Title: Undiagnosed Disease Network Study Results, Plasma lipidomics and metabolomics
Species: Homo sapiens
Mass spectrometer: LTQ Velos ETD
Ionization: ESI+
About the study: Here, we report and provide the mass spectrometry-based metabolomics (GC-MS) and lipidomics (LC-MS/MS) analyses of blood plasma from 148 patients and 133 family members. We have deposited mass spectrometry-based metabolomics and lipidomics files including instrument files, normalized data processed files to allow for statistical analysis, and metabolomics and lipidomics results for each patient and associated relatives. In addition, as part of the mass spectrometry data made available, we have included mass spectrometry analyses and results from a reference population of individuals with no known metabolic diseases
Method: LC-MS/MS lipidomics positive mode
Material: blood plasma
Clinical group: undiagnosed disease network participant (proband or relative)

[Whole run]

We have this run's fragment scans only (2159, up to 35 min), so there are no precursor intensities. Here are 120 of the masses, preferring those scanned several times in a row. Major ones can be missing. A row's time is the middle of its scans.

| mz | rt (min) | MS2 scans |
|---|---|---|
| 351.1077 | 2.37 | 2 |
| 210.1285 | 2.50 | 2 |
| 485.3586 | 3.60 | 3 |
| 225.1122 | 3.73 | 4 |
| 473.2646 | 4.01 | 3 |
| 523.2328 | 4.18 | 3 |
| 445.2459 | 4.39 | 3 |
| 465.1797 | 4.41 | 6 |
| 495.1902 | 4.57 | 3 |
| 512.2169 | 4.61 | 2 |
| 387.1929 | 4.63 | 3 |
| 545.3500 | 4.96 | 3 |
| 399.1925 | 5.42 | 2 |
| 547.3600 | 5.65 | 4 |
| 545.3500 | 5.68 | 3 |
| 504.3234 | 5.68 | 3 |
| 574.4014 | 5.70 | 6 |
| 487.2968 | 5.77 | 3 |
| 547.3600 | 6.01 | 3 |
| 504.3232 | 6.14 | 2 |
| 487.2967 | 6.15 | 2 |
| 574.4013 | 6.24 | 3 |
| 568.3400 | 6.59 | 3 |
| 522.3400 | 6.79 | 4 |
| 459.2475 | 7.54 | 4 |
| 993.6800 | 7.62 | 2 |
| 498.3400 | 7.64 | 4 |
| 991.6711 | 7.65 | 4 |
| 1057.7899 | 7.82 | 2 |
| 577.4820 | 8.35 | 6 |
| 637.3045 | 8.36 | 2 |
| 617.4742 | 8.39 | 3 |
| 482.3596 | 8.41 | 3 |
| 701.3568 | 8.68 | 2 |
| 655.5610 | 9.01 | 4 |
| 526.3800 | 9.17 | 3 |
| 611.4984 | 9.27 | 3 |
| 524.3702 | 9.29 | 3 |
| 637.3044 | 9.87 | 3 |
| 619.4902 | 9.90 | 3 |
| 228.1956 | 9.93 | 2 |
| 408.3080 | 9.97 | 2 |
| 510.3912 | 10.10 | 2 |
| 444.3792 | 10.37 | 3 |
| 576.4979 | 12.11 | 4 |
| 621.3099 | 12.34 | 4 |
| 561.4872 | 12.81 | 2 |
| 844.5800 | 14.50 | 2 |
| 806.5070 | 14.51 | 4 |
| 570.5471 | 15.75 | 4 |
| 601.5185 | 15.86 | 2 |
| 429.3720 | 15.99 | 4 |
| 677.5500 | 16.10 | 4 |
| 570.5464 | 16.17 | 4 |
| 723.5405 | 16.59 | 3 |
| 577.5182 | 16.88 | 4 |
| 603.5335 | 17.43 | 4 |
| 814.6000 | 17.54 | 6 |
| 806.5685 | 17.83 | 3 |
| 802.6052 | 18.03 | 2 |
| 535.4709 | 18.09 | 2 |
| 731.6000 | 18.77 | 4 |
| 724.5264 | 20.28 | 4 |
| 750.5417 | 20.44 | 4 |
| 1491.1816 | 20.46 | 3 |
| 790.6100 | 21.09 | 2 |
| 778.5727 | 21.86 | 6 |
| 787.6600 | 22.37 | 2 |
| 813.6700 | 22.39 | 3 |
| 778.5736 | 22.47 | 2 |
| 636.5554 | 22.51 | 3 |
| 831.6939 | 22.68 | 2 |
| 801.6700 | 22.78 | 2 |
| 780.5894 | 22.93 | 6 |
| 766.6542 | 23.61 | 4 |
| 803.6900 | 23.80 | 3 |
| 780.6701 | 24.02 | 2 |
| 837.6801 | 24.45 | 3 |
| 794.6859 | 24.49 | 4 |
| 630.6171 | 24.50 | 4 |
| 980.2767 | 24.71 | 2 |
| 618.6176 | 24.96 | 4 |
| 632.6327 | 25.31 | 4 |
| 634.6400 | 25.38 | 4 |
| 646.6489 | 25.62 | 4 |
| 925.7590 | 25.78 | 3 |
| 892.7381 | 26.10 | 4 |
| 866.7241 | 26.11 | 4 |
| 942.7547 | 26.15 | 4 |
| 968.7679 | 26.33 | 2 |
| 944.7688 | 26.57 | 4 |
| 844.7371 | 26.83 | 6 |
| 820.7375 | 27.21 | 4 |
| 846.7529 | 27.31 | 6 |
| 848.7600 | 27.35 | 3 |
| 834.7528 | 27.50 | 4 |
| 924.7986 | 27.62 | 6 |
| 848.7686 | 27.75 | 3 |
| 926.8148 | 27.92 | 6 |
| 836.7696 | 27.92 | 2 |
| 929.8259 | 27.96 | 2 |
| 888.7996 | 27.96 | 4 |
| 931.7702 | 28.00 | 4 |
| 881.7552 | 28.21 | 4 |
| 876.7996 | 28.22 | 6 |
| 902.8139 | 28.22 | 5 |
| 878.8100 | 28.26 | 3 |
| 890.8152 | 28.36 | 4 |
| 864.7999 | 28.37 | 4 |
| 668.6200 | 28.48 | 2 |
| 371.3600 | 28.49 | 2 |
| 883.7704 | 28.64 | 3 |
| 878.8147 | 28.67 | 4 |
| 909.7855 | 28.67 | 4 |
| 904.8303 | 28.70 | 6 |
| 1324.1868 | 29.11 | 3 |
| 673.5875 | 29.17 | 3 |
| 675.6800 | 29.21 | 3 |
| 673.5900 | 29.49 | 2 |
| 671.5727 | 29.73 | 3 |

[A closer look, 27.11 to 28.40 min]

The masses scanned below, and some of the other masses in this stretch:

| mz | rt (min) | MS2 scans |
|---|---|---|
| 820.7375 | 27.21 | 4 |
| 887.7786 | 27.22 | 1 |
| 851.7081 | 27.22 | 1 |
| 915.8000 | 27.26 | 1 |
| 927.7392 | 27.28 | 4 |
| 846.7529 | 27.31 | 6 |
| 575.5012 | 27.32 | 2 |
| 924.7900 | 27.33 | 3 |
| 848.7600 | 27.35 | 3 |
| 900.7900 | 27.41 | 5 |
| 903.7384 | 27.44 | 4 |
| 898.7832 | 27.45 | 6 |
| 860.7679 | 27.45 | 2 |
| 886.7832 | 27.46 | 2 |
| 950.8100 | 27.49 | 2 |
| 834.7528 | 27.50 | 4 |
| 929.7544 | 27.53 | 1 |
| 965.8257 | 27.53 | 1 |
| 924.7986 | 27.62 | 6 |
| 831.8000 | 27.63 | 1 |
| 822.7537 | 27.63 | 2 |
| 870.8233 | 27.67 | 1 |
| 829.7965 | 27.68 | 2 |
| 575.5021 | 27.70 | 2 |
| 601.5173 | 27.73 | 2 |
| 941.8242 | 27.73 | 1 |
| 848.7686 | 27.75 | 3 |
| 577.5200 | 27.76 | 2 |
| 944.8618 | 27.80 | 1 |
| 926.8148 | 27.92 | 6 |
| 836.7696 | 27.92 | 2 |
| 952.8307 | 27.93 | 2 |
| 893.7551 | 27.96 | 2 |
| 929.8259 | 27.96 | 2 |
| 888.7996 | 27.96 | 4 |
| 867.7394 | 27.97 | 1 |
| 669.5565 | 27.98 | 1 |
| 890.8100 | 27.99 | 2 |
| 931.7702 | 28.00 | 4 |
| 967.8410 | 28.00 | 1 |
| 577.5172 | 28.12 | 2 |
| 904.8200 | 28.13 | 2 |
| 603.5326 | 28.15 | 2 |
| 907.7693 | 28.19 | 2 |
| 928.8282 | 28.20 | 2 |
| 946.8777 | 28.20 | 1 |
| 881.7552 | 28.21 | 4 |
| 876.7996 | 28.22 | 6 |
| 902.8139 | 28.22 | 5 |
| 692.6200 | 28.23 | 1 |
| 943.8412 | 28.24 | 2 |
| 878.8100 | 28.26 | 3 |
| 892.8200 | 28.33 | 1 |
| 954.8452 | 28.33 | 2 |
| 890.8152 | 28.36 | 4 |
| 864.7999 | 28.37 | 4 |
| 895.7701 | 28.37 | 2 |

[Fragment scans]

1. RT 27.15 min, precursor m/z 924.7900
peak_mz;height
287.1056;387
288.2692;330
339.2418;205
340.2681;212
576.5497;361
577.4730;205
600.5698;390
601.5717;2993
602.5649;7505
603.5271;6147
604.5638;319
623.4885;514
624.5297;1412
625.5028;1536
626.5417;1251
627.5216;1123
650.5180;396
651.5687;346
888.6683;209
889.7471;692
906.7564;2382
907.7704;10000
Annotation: The ion is C59H104NO6+. What was isolated is the M+2 isotope of that ion.

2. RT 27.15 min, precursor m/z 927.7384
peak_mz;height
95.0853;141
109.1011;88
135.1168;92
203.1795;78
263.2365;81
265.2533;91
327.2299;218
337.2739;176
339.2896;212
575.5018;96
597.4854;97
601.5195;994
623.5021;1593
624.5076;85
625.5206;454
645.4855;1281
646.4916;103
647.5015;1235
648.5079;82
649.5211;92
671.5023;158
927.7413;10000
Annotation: Ion formula probably C59H100NaO6+.
Peak formulas, by exact mass:
- 95.0853: C7H11+
- 109.1011: C8H13+
- 135.1168: C10H15+
- 203.1795: C15H23+
- 263.2365: C18H31O+
- 265.2533: C18H33O+
- 327.2299: C20H32NaO2+
- 337.2739: C21H37O3+
- 339.2896: C21H39O3+
- 601.5195: C39H69O4+
- 625.5206: C41H69O4+
- 649.5211: C43H69O4+
- 671.5023: C43H68NaO4+
- 927.7413: precursor

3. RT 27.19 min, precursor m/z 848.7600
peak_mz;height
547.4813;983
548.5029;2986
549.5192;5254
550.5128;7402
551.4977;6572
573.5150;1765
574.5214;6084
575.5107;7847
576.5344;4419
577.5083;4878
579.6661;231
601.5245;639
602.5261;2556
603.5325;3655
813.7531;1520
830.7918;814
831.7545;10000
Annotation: Ion formula probably C53H100NO6+. What was isolated is the M+2 isotope of that ion.

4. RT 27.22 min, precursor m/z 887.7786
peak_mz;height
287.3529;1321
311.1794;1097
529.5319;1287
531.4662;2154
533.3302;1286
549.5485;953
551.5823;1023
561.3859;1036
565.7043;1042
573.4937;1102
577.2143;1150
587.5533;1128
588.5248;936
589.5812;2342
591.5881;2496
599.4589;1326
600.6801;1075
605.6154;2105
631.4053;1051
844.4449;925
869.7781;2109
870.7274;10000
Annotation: Ion formula probably C55H103N2O6+. Another ion of the same compound would help confirm this.

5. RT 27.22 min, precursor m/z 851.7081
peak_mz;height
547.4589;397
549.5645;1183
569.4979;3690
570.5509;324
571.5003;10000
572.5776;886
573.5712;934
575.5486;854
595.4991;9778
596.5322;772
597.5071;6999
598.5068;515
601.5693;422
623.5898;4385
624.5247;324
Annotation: Ion formula probably C53H96NaO6+. This scan alone may not settle the call.

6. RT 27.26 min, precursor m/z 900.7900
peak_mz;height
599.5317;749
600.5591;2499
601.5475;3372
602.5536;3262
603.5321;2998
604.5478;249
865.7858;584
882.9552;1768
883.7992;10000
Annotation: Ion formula probably C57H104NO6+. What was isolated is the M+2 isotope of that ion.

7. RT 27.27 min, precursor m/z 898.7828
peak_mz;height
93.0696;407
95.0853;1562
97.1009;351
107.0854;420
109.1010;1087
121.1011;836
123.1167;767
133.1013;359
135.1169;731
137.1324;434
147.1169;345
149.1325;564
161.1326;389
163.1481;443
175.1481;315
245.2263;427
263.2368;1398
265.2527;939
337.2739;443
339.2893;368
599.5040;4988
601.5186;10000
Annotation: Level 3: TG 54:5 | C57H100O6 | [M+NH4]+. Sum composition; the individual chains are not resolved.
Peak formulas, by exact mass:
- 93.0696: C7H9+
- 95.0853: C7H11+
- 107.0854: C8H11+
- 109.1010: C8H13+
- 121.1011: C9H13+
- 123.1167: C9H15+
- 135.1169: C10H15+
- 137.1324: C10H17+
- 149.1325: C11H17+
- 163.1481: C12H19+
- 245.2263: C18H29+
- 263.2368: C18H31O+
- 265.2527: C18H33O+
- 337.2739: C21H37O3+
- 599.5040: C39H67O4+
- 601.5186: C39H69O4+

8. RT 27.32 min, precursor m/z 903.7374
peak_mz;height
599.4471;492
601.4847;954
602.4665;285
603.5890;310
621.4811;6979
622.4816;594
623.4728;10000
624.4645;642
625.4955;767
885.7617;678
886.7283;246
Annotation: Appears at about the same time as scan 7, and the two masses fit one molecule, C57H100O6, as [M+NH4]+ there and [M+Na]+ here. The ion is then C57H100NaO6+.

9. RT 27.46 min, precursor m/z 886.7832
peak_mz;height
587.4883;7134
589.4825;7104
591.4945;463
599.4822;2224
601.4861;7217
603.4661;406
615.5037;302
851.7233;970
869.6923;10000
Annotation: The ion is C56H104NO6+. This scan alone may not settle the call.

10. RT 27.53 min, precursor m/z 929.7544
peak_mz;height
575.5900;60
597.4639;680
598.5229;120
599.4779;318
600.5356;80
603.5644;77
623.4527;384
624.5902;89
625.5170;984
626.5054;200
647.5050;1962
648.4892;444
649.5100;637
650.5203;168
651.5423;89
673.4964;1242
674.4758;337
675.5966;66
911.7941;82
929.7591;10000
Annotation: Ion formula probably C59H102NaO6+.
Peak formulas, by exact mass:
- 597.4639: C40H62NaO2+
- 599.4779: C40H64NaO2+
- 626.5054: C42H67NaO2+•
- 647.5050: C43H67O4+
- 929.7591: precursor

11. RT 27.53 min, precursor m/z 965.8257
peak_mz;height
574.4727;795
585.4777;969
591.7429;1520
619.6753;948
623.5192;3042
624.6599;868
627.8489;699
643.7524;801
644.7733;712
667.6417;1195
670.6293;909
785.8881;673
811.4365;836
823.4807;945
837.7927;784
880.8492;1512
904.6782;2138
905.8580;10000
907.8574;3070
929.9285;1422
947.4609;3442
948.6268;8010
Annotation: Ion formula probably C61H109N2O6+. Another ion of the same compound would help confirm this. Much of the strong signal is not assigned to this ion.

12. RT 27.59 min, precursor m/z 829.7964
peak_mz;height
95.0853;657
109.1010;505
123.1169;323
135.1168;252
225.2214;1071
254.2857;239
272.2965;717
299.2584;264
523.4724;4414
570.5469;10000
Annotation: Fragments with one fitting formula: 109.1010 C8H13+, 95.0853 C7H11+. No formula scored well. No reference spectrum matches.

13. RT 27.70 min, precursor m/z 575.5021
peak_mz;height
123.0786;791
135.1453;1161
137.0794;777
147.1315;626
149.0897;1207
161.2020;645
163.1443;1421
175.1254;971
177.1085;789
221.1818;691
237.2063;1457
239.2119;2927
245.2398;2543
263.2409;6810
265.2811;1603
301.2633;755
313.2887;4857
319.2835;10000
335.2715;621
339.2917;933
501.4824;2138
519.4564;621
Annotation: Ion formula probably C37H67O4+.

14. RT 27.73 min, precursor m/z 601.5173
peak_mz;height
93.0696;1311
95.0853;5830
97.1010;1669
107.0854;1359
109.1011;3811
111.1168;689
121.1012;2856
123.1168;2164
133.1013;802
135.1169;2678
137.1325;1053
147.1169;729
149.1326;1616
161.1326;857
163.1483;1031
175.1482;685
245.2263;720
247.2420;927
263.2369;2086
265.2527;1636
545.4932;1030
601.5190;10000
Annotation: Ion formula probably C39H69O4+. (p = 0.85).
Peak formulas, by exact mass:
- 93.0696: C7H9+
- 95.0853: C7H11+
- 97.1010: C7H13+
- 107.0854: C8H11+
- 109.1011: C8H13+
- 111.1168: C8H15+
- 121.1012: C9H13+
- 123.1168: C9H15+
- 133.1013: C10H13+
- 135.1169: C10H15+
- 137.1325: C10H17+
- 147.1169: C11H15+
- 149.1326: C11H17+
- 161.1326: C12H17+
- 163.1483: C12H19+
- 175.1482: C13H19+
- 245.2263: C18H29+
- 247.2420: C18H31+
- 263.2369: C18H31O+
- 265.2527: C18H33O+
- 545.4932: C36H65O3+
- 601.5190: precursor

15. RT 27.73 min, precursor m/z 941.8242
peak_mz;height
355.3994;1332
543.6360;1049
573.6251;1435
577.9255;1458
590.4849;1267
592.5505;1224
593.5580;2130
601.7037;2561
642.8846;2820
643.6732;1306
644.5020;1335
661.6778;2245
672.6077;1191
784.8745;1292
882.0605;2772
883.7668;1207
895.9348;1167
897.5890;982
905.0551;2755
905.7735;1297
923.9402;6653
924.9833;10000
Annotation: Ion formula probably C59H109N2O6+. Another ion of the same compound would help confirm this.

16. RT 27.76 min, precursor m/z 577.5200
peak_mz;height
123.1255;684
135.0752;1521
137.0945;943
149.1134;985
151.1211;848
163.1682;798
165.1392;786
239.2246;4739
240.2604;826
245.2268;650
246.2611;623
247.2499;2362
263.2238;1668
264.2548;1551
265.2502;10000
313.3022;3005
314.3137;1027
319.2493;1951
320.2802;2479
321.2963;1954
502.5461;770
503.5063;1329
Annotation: Ion formula probably C37H69O4+. This scan alone may not settle the call.

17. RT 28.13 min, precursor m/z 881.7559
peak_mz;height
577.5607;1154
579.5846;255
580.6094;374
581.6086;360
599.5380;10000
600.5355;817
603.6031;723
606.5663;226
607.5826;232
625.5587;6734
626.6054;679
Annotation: Ion C55H102NaO6+, likely [M+Na]+ of C55H102O6; structure open. (p = 0.91). Class: Glycerolipids. This scan alone may not settle the call.
Peak formulas, by exact mass:
- 603.6031: C39H80NaO2+

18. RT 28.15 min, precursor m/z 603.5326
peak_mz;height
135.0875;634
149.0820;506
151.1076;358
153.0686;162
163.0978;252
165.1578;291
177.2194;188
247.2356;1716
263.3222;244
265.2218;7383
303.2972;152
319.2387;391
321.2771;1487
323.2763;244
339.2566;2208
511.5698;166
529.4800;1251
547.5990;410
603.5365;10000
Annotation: Ion formula probably C39H71O4+. This scan alone may not settle the call.

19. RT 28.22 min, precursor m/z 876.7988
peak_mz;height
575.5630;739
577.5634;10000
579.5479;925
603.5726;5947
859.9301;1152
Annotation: Elutes with scan 17, and together they fit one molecule, C55H102O6, as [M+Na]+ there and [M+NH4]+ here. That would make the ion C55H106NO6+.

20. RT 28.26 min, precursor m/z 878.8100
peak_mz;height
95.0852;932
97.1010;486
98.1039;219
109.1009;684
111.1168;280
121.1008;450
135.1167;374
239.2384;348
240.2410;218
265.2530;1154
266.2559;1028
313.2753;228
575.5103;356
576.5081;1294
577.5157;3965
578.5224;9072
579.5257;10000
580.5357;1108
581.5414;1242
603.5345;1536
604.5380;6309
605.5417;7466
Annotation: Ion formula probably C55H106NO6+. What was isolated is the M+2 isotope of that ion.

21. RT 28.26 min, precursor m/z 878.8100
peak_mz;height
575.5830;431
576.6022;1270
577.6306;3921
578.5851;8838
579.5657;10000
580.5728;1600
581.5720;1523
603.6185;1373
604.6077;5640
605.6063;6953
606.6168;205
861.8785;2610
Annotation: Ion formula probably C55H106NO6+. What was isolated is the M+2 isotope of that ion.

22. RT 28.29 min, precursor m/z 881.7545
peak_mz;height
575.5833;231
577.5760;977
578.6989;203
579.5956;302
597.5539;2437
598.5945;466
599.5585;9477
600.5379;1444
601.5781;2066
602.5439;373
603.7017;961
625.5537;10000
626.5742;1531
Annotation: Ion C55H102NaO6+, likely [M+Na]+ of C55H102O6; structure open. (p = 0.90). Class: Glycerolipids. This scan alone may not settle the call.
Peak formulas, by exact mass:
- 599.5585: C37H75O5+
- 601.5781: C37H77O5+

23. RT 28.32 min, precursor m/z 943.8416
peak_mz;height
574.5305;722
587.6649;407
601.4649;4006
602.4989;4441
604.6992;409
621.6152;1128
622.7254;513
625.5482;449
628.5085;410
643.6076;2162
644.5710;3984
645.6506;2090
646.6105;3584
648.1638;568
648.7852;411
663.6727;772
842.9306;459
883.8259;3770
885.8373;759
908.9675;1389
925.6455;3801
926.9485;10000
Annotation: The ion is C59H111N2O6+. Another ion of the same compound would help confirm this.

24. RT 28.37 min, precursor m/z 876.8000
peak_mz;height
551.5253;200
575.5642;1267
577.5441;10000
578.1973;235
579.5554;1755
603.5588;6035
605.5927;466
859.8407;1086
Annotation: This mass peaks at the same time as that of scan 17, and the two masses fit one molecule, C55H102O6, as [M+Na]+ there and [M+NH4]+ here. The ion is then C55H106NO6+.
Peak formulas, by exact mass:
- 603.5588: C39H73NO3+•

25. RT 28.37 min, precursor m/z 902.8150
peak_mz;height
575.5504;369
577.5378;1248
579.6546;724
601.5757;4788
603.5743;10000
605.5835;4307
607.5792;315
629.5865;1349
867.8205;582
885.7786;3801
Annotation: The ion is C57H108NO6+. This scan alone may not settle the call.

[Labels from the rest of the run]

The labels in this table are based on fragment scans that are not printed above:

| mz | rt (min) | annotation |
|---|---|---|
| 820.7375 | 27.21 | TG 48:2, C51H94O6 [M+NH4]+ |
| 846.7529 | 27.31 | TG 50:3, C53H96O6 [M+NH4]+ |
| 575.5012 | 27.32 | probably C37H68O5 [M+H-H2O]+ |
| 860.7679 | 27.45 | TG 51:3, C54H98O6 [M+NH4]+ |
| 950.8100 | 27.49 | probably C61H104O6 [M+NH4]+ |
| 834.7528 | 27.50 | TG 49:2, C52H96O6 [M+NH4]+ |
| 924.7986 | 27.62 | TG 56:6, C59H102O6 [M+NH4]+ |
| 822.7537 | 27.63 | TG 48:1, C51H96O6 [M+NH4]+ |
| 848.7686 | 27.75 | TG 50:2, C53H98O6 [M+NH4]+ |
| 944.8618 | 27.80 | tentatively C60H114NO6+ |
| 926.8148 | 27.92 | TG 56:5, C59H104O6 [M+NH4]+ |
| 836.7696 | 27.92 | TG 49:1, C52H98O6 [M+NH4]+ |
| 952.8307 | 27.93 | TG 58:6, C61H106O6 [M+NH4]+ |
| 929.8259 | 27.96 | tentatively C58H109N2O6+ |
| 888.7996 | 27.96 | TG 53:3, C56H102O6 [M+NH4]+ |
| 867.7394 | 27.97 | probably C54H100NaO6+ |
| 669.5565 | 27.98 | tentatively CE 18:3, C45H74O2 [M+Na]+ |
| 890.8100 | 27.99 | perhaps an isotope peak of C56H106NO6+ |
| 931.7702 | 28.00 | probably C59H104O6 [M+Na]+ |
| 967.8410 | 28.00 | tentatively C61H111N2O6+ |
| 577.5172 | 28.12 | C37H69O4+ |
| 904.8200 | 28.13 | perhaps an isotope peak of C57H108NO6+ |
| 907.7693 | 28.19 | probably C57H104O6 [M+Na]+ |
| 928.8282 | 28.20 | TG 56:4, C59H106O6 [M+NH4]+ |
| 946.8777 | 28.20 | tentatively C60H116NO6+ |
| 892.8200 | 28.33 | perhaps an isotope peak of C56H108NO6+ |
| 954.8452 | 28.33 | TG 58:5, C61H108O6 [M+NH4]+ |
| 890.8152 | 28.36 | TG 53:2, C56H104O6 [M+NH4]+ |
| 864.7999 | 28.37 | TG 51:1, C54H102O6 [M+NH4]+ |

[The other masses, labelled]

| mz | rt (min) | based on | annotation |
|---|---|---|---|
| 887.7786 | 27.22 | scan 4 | tentatively C55H103N2O6+ |
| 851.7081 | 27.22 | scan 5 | tentatively C53H96NaO6+ |
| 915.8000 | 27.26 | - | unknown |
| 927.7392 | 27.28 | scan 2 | tentatively C59H100NaO6+ |
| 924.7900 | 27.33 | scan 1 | perhaps an isotope peak of C59H104NO6+ |
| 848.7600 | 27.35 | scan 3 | perhaps an isotope peak of C53H100NO6+ |
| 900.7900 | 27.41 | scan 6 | perhaps an isotope peak of C57H104NO6+ |
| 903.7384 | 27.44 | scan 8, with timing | probably [M+Na]+ of the molecule that gives 898.7832 (TG 54:5) |
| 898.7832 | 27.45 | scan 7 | TG 54:5, C57H100O6 [M+NH4]+ |
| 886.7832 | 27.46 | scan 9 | probably C56H104NO6+ |
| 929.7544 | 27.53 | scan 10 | tentatively C59H102NaO6+ |
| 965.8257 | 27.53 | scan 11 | tentatively C61H109N2O6+ (the spectrum may be mixed) |
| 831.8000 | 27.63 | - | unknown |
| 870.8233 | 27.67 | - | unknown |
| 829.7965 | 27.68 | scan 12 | unknown |
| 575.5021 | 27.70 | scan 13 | tentatively C37H67O4+ |
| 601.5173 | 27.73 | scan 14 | tentatively C39H69O4+ |
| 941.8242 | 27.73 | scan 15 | tentatively C59H109N2O6+ |
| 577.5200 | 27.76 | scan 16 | tentatively C37H69O4+ |
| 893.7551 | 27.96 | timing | probably [M+Na]+ of the molecule that gives 888.7996 (TG 53:3) |
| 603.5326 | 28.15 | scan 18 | tentatively C39H71O4+ |
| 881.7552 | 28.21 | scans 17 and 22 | probably C55H102O6 [M+Na]+ |
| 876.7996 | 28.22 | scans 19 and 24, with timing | probably [M+NH4]+ of the molecule that gives 881.7552 (C55H102O6) |
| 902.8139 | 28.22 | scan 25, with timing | probably [M+NH4]+ of the molecule that gives 907.7693 (C57H104O6) |
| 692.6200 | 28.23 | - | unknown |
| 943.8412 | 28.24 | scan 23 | probably C59H111N2O6+ |
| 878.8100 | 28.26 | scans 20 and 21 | perhaps an isotope peak of C55H106NO6+ |
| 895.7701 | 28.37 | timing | probably [M+Na]+ of the molecule that gives 890.8152 (TG 53:2) |

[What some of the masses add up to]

- At 27.45 min, 2 masses probably come from one molecule, TG 54:5 (C57H100O6): 898.7832 [M+NH4]+ and 903.7384 [M+Na]+.
- At 27.96 min, 2 masses probably come from one molecule, TG 53:3 (C56H102O6): 888.7996 [M+NH4]+ and 893.7551 [M+Na]+.
- At 28.19 min, 2 masses probably come from one molecule, C57H104O6: 907.7693 [M+Na]+ and 902.8139 [M+NH4]+.
- At 28.21 min, 2 masses probably come from one molecule, C55H102O6: 881.7552 [M+Na]+ and 876.7996 [M+NH4]+.
- At 28.36 min, 2 masses probably come from one molecule, TG 53:2 (C56H104O6): 890.8152 [M+NH4]+ and 895.7701 [M+Na]+.